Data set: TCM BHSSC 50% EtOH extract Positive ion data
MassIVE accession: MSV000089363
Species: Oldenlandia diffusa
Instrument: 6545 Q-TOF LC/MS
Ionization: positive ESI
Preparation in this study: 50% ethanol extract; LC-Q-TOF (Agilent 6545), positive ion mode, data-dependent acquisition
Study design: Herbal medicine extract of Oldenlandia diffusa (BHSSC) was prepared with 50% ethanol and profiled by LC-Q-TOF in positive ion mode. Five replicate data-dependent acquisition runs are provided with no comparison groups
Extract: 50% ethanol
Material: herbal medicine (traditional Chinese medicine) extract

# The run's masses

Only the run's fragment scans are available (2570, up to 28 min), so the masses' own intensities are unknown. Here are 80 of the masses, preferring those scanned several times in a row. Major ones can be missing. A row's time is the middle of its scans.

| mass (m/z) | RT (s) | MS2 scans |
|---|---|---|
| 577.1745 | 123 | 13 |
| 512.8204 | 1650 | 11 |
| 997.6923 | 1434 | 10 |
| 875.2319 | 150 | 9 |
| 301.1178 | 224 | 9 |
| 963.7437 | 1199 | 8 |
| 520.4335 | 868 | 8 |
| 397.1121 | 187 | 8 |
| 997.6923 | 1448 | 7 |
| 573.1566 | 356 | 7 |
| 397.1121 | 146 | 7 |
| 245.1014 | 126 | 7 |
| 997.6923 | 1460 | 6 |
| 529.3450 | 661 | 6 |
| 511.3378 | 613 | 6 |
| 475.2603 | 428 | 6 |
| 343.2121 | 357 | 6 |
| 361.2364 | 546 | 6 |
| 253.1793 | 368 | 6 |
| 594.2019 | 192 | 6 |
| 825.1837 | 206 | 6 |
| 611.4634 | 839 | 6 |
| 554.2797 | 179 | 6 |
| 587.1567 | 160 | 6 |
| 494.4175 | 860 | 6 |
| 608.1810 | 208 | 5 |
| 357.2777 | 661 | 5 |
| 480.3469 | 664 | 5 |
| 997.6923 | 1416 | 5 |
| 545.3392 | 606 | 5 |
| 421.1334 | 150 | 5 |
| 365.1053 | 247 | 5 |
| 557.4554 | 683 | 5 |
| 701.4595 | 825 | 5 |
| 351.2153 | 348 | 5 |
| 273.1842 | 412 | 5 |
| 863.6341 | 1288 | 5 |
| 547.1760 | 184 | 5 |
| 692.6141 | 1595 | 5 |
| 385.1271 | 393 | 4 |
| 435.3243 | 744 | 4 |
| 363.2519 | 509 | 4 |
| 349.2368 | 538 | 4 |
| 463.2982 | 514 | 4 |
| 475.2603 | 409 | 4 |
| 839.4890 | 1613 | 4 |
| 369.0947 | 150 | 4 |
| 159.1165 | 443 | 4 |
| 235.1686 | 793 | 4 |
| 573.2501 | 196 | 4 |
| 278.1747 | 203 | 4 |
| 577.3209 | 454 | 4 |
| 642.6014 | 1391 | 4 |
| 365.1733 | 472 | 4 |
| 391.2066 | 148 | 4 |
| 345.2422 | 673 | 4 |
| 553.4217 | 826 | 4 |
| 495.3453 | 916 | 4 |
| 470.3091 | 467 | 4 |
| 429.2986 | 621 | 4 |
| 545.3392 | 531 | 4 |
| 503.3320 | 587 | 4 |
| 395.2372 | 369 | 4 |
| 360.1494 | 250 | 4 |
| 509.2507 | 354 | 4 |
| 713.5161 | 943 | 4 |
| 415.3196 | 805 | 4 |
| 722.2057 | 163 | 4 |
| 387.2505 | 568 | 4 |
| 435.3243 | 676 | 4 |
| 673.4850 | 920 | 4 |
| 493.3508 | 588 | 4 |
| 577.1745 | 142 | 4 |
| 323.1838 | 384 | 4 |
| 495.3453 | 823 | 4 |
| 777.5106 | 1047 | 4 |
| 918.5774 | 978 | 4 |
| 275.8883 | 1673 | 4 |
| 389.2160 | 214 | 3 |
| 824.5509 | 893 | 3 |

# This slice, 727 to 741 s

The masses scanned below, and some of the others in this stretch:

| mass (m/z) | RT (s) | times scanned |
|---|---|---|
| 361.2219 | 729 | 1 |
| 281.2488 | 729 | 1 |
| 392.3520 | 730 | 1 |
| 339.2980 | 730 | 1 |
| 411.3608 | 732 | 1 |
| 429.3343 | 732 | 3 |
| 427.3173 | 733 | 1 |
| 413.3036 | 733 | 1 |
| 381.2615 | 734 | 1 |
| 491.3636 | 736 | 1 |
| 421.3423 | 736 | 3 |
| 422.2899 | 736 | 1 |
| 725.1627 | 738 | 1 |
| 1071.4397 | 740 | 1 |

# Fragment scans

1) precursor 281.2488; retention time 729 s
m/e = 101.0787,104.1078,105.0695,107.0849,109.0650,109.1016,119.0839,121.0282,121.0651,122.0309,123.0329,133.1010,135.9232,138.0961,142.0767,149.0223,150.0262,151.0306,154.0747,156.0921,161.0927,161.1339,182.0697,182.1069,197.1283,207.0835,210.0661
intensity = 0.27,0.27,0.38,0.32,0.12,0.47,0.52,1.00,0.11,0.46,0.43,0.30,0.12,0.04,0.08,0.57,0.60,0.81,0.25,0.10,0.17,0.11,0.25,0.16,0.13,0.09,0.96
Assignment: Tentative composition C18H33O2+. Another ion of the same compound would help confirm this. Much of the strong signal is not assigned to this ion.

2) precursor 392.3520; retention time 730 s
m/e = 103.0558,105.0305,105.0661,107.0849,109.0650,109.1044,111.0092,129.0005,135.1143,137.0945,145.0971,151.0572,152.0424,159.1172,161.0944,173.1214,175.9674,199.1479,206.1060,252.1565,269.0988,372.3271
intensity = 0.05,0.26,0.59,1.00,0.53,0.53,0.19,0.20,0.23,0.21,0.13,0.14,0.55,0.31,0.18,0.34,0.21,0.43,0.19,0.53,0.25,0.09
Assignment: Tentative composition C25H46NO2+. Much of the strong signal is not assigned to this ion.

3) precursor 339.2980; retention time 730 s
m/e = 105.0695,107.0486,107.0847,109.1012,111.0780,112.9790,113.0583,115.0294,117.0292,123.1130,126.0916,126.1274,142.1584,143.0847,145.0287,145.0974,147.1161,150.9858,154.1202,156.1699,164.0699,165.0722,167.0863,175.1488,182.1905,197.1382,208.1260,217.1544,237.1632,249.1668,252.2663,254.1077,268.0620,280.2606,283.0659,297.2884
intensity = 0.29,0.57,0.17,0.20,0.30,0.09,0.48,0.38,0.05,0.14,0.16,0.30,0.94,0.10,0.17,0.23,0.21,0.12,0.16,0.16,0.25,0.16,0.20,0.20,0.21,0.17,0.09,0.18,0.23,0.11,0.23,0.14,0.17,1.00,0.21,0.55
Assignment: Neutral losses: C2H2O to 297.2884. Low-mass fragments fit 142.1584 C9H20N+, 126.1274 C8H16N+, 109.1012 C8H13+, 105.0695 C8H9+. Tentative formulas, best first: C20H39N2O2+, score 0.13.

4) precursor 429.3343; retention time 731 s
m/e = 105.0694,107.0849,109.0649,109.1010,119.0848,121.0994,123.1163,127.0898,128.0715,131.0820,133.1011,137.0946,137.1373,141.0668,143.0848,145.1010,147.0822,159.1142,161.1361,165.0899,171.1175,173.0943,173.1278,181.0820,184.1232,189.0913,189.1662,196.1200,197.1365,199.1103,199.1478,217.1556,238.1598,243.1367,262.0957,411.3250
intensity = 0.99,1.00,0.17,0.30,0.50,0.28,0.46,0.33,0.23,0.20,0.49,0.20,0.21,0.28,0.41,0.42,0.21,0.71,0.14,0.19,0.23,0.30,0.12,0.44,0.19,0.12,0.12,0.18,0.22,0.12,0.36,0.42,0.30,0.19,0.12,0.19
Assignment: Neutral losses: H2O to 411.3250. Low-mass fragments fit 145.1010 C11H13+, 143.0848 C11H11+, 133.1011 C10H13+, 128.0715 C6H10NO2+, 123.1163 C9H15+, 109.1010 C8H13+, 107.0849 C8H11+, 105.0694 C8H9+.

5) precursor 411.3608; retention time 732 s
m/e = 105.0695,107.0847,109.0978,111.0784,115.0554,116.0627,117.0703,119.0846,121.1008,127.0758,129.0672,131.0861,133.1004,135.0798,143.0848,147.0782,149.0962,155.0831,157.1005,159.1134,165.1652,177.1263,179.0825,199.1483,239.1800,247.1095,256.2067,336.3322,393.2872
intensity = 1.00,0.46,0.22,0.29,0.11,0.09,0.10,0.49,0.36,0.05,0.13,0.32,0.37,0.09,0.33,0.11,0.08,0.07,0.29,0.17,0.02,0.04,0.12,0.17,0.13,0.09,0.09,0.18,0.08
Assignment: Tentative formulas, best first: C29H47O+, score 0.64. Under C29H47O+: assigned product ions: 239.1800 C18H23+, 199.1483 C15H19+, 157.1005 C12H13+, 149.0962 C10H13O+, 143.0848 C11H11+, 135.0798 C9H11O+, 133.1004 C10H13+, 131.0861 C10H11+, 121.1008 C9H13+, 119.0846 C9H11+, 117.0703 C9H9+, 107.0847 C8H11+, 105.0695 C8H9+.

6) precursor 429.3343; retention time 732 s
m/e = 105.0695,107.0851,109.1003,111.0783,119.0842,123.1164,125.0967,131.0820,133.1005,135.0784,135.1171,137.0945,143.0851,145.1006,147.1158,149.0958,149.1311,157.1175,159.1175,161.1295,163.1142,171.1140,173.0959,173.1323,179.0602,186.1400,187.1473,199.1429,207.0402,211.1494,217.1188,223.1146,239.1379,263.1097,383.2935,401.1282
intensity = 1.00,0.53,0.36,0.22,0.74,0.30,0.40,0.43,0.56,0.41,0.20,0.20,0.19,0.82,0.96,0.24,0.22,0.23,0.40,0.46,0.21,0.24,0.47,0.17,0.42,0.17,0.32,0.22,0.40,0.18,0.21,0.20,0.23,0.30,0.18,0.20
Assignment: Tentative composition C28H45O3+.
Peak assignments:
105.0695 = C8H9+
107.0851 = C8H11+
109.1003 = C8H13+
119.0842 = C9H11+
123.1164 = C9H15+
125.0967 = C8H13O+
133.1005 = C10H13+
135.1171 = C10H15+
137.0945 = C9H13O+
143.0851 = C11H11+
145.1006 = C11H13+
147.1158 = C11H15+
149.0958 = C10H13O+
149.1311 = C11H17+
159.1175 = C12H15+
173.0959 = C12H13O+
173.1323 = C13H17+
187.1473 = C14H19+
383.2935 = C26H39O2+

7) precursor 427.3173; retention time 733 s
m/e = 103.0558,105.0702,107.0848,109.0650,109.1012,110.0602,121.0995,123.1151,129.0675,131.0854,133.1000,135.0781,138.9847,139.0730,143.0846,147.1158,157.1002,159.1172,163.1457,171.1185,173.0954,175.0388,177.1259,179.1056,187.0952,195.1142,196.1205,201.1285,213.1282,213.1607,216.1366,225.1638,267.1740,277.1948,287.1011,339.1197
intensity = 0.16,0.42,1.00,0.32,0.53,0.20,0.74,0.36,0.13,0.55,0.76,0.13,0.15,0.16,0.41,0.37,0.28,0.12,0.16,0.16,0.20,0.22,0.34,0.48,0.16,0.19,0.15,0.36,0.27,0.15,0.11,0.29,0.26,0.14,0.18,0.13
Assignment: Low-mass fragments fit 159.1172 C12H15+, 131.0854 C10H11+, 109.1012 C8H13+, 105.0702 C8H9+. Tentative formulas, best first: C23H43N2O5+, score 0.37; C28H43O3+, score 0.17.

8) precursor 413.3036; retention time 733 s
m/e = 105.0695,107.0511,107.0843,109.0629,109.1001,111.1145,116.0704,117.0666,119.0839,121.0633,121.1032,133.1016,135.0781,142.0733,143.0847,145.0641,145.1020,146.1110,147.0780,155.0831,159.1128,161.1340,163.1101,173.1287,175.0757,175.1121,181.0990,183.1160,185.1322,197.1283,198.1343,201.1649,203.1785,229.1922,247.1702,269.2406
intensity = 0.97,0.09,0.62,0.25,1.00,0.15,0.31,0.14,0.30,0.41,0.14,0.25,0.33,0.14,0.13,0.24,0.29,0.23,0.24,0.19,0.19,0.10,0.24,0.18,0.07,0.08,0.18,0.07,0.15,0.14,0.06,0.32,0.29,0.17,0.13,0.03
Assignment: Low-mass fragments fit 133.1016 C10H13+, 116.0704 C5H10NO2+, 105.0695 C8H9+.

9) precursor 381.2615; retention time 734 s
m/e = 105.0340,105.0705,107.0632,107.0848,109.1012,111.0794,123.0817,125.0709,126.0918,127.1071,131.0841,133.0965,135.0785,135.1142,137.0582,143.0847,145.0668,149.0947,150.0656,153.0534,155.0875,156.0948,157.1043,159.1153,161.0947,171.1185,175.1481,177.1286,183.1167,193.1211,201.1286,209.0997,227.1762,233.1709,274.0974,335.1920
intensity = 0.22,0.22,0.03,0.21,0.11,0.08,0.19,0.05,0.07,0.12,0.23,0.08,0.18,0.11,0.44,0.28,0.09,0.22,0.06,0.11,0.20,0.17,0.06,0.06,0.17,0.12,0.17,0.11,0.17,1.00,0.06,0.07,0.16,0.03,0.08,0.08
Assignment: Low-mass fragments fit 126.0918 C7H12NO+, 109.1012 C8H13+, 105.0705 C8H9+.

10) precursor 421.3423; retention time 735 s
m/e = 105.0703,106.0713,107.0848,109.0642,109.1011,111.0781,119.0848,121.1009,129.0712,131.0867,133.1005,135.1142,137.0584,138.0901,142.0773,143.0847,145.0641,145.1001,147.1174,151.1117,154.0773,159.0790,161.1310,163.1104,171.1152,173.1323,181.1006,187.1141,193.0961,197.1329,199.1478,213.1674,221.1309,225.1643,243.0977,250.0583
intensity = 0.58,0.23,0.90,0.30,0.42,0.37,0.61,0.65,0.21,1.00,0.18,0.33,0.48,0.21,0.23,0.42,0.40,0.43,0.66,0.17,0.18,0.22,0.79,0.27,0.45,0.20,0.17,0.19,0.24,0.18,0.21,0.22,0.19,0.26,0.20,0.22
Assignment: Low-mass fragments fit 173.1323 C13H17+, 147.1174 C11H15+, 133.1005 C10H13+, 121.1009 C9H13+, 109.1011 C8H13+, 105.0703 C8H9+.

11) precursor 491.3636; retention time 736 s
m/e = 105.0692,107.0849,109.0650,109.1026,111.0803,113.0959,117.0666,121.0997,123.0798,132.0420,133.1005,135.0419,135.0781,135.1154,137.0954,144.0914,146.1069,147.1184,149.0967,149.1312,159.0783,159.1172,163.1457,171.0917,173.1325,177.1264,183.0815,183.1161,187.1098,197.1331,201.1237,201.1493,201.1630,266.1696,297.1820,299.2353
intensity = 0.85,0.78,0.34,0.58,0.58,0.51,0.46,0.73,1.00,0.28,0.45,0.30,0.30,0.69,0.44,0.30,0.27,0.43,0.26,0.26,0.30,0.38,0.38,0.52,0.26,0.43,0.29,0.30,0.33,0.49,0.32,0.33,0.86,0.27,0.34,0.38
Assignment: Low-mass fragments fit 173.1325 C13H17+, 159.1172 C12H15+, 149.0967 C10H13O+, 133.1005 C10H13+. Tentative formulas, best first: C32H47N2O2+, score 0.16.

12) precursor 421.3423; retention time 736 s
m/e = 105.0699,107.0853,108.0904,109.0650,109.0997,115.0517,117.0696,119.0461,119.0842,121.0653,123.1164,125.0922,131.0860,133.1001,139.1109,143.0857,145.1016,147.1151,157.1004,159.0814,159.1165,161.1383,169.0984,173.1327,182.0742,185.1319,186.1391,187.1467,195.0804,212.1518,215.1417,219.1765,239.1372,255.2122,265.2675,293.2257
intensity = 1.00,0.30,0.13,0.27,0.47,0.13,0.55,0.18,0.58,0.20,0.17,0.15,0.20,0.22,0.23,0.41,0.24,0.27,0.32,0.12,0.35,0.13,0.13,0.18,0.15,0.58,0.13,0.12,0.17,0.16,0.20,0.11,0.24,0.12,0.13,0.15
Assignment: Tentative formulas, best first: C25H45N2O3+, score 0.66. The first would be C25H44N2O3 as [M+H]+. Under C25H45N2O3+: assigned ions: 293.2257 C22H29+, 239.1372 C12H19N2O3+, 215.1417 C15H19O+, 195.0804 C14H11O+, 187.1467 C14H19+, 185.1319 C14H17+, 173.1327 C13H17+, 159.1165 C12H15+, 157.1004 C12H13+, 147.1151 C11H15+, 145.1016 C11H13+, 143.0857 C11H11+, 139.1109 C9H15O+, 133.1001 C10H13+, 131.0860 C10H11+, 123.1164 C9H15+, 121.0653 C8H9O+, 119.0842 C9H11+, 117.0696 C9H9+, 109.0997 C8H13+, 109.0650 C7H9O+, 107.0853 C8H11+, 105.0699 C8H9+.

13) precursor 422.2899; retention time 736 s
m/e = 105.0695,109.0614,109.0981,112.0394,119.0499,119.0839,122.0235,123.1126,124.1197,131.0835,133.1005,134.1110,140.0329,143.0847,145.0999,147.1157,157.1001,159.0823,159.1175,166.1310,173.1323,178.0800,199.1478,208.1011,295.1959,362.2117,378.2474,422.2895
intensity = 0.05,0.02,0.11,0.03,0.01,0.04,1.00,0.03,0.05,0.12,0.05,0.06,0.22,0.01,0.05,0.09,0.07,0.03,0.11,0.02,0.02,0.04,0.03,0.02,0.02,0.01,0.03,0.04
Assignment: Tentative composition C24H40NO5+.
Peak assignments:
105.0695 = C8H9+
119.0839 = C9H11+
122.0235 = C6H4NO2+
133.1005 = C10H13+
140.0329 = C6H6NO3+
145.0999 = C11H13+
147.1157 = C11H15+
157.1001 = C12H13+
159.1175 = C12H15+
422.2895 = precursor

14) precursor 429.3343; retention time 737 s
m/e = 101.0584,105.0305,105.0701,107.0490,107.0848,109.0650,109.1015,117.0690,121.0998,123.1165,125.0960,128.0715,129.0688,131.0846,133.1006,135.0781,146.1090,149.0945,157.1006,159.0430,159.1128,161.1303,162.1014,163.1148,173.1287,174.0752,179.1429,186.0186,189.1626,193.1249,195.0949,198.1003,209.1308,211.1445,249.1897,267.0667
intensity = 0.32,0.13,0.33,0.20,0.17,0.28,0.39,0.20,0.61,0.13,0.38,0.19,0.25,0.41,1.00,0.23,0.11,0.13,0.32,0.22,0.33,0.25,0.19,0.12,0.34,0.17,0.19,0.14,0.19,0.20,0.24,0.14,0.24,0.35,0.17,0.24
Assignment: Tentative composition C28H45O3+.
Peak assignments:
101.0584 = C5H9O2+
105.0701 = C8H9+
107.0490 = C7H7O+
107.0848 = C8H11+
109.0650 = C7H9O+
109.1015 = C8H13+
117.0690 = C9H9+
121.0998 = C9H13+
123.1165 = C9H15+
125.0960 = C8H13O+
129.0688 = C10H9+
131.0846 = C10H11+
133.1006 = C10H13+
149.0945 = C10H13O+
157.1006 = C12H13+
159.0430 = C10H7O2+
179.1429 = C12H19O+
189.1626 = C14H21+
209.1308 = C16H17+

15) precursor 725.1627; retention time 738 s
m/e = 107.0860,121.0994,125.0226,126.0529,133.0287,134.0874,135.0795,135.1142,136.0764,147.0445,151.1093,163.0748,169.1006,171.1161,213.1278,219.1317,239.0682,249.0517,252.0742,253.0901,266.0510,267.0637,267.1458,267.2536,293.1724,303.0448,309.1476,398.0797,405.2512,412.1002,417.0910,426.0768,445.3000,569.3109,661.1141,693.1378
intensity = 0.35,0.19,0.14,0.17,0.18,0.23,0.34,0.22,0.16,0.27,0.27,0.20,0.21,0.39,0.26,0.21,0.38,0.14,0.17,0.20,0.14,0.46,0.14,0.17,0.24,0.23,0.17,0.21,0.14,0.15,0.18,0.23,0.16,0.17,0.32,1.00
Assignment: Neutral losses: CH4O to 693.1378. Low-mass fragments fit 171.1161 C13H15+, 169.1006 C13H13+, 136.0764 C8H10NO+, 107.0860 C8H11+. Commonly read as 136.0764 (tyrosine immonium), though other structures fit.

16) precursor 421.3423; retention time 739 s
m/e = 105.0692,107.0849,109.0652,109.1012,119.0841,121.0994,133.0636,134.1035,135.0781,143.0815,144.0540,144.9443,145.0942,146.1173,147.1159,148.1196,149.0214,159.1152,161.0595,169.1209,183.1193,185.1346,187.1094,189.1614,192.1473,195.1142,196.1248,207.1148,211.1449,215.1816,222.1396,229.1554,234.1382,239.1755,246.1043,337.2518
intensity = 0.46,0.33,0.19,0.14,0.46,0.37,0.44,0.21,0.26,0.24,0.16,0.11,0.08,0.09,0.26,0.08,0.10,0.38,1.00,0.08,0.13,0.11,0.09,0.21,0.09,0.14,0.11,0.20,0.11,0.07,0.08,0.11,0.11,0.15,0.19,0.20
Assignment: Low-mass fragments fit 109.1012 C8H13+, 107.0849 C8H11+.

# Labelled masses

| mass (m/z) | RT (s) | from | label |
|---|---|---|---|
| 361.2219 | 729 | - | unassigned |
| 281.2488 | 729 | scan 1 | tentatively C18H33O2+ (the spectrum may be mixed) |
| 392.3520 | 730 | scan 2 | tentatively C25H46NO2+ (the spectrum may be mixed) |
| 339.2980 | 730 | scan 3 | unassigned |
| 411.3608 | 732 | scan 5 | unassigned |
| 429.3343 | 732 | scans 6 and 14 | tentatively C28H45O3+ |
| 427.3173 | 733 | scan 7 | unassigned |
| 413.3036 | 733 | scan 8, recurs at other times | unassigned (perhaps background, or a peak's tail) |
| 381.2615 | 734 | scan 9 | unassigned |
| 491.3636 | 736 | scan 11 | unassigned |
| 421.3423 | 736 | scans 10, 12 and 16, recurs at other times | unassigned (perhaps background, or a peak's tail) |
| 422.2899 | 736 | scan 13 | tentatively C24H40NO5+ |
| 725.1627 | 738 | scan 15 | unassigned |
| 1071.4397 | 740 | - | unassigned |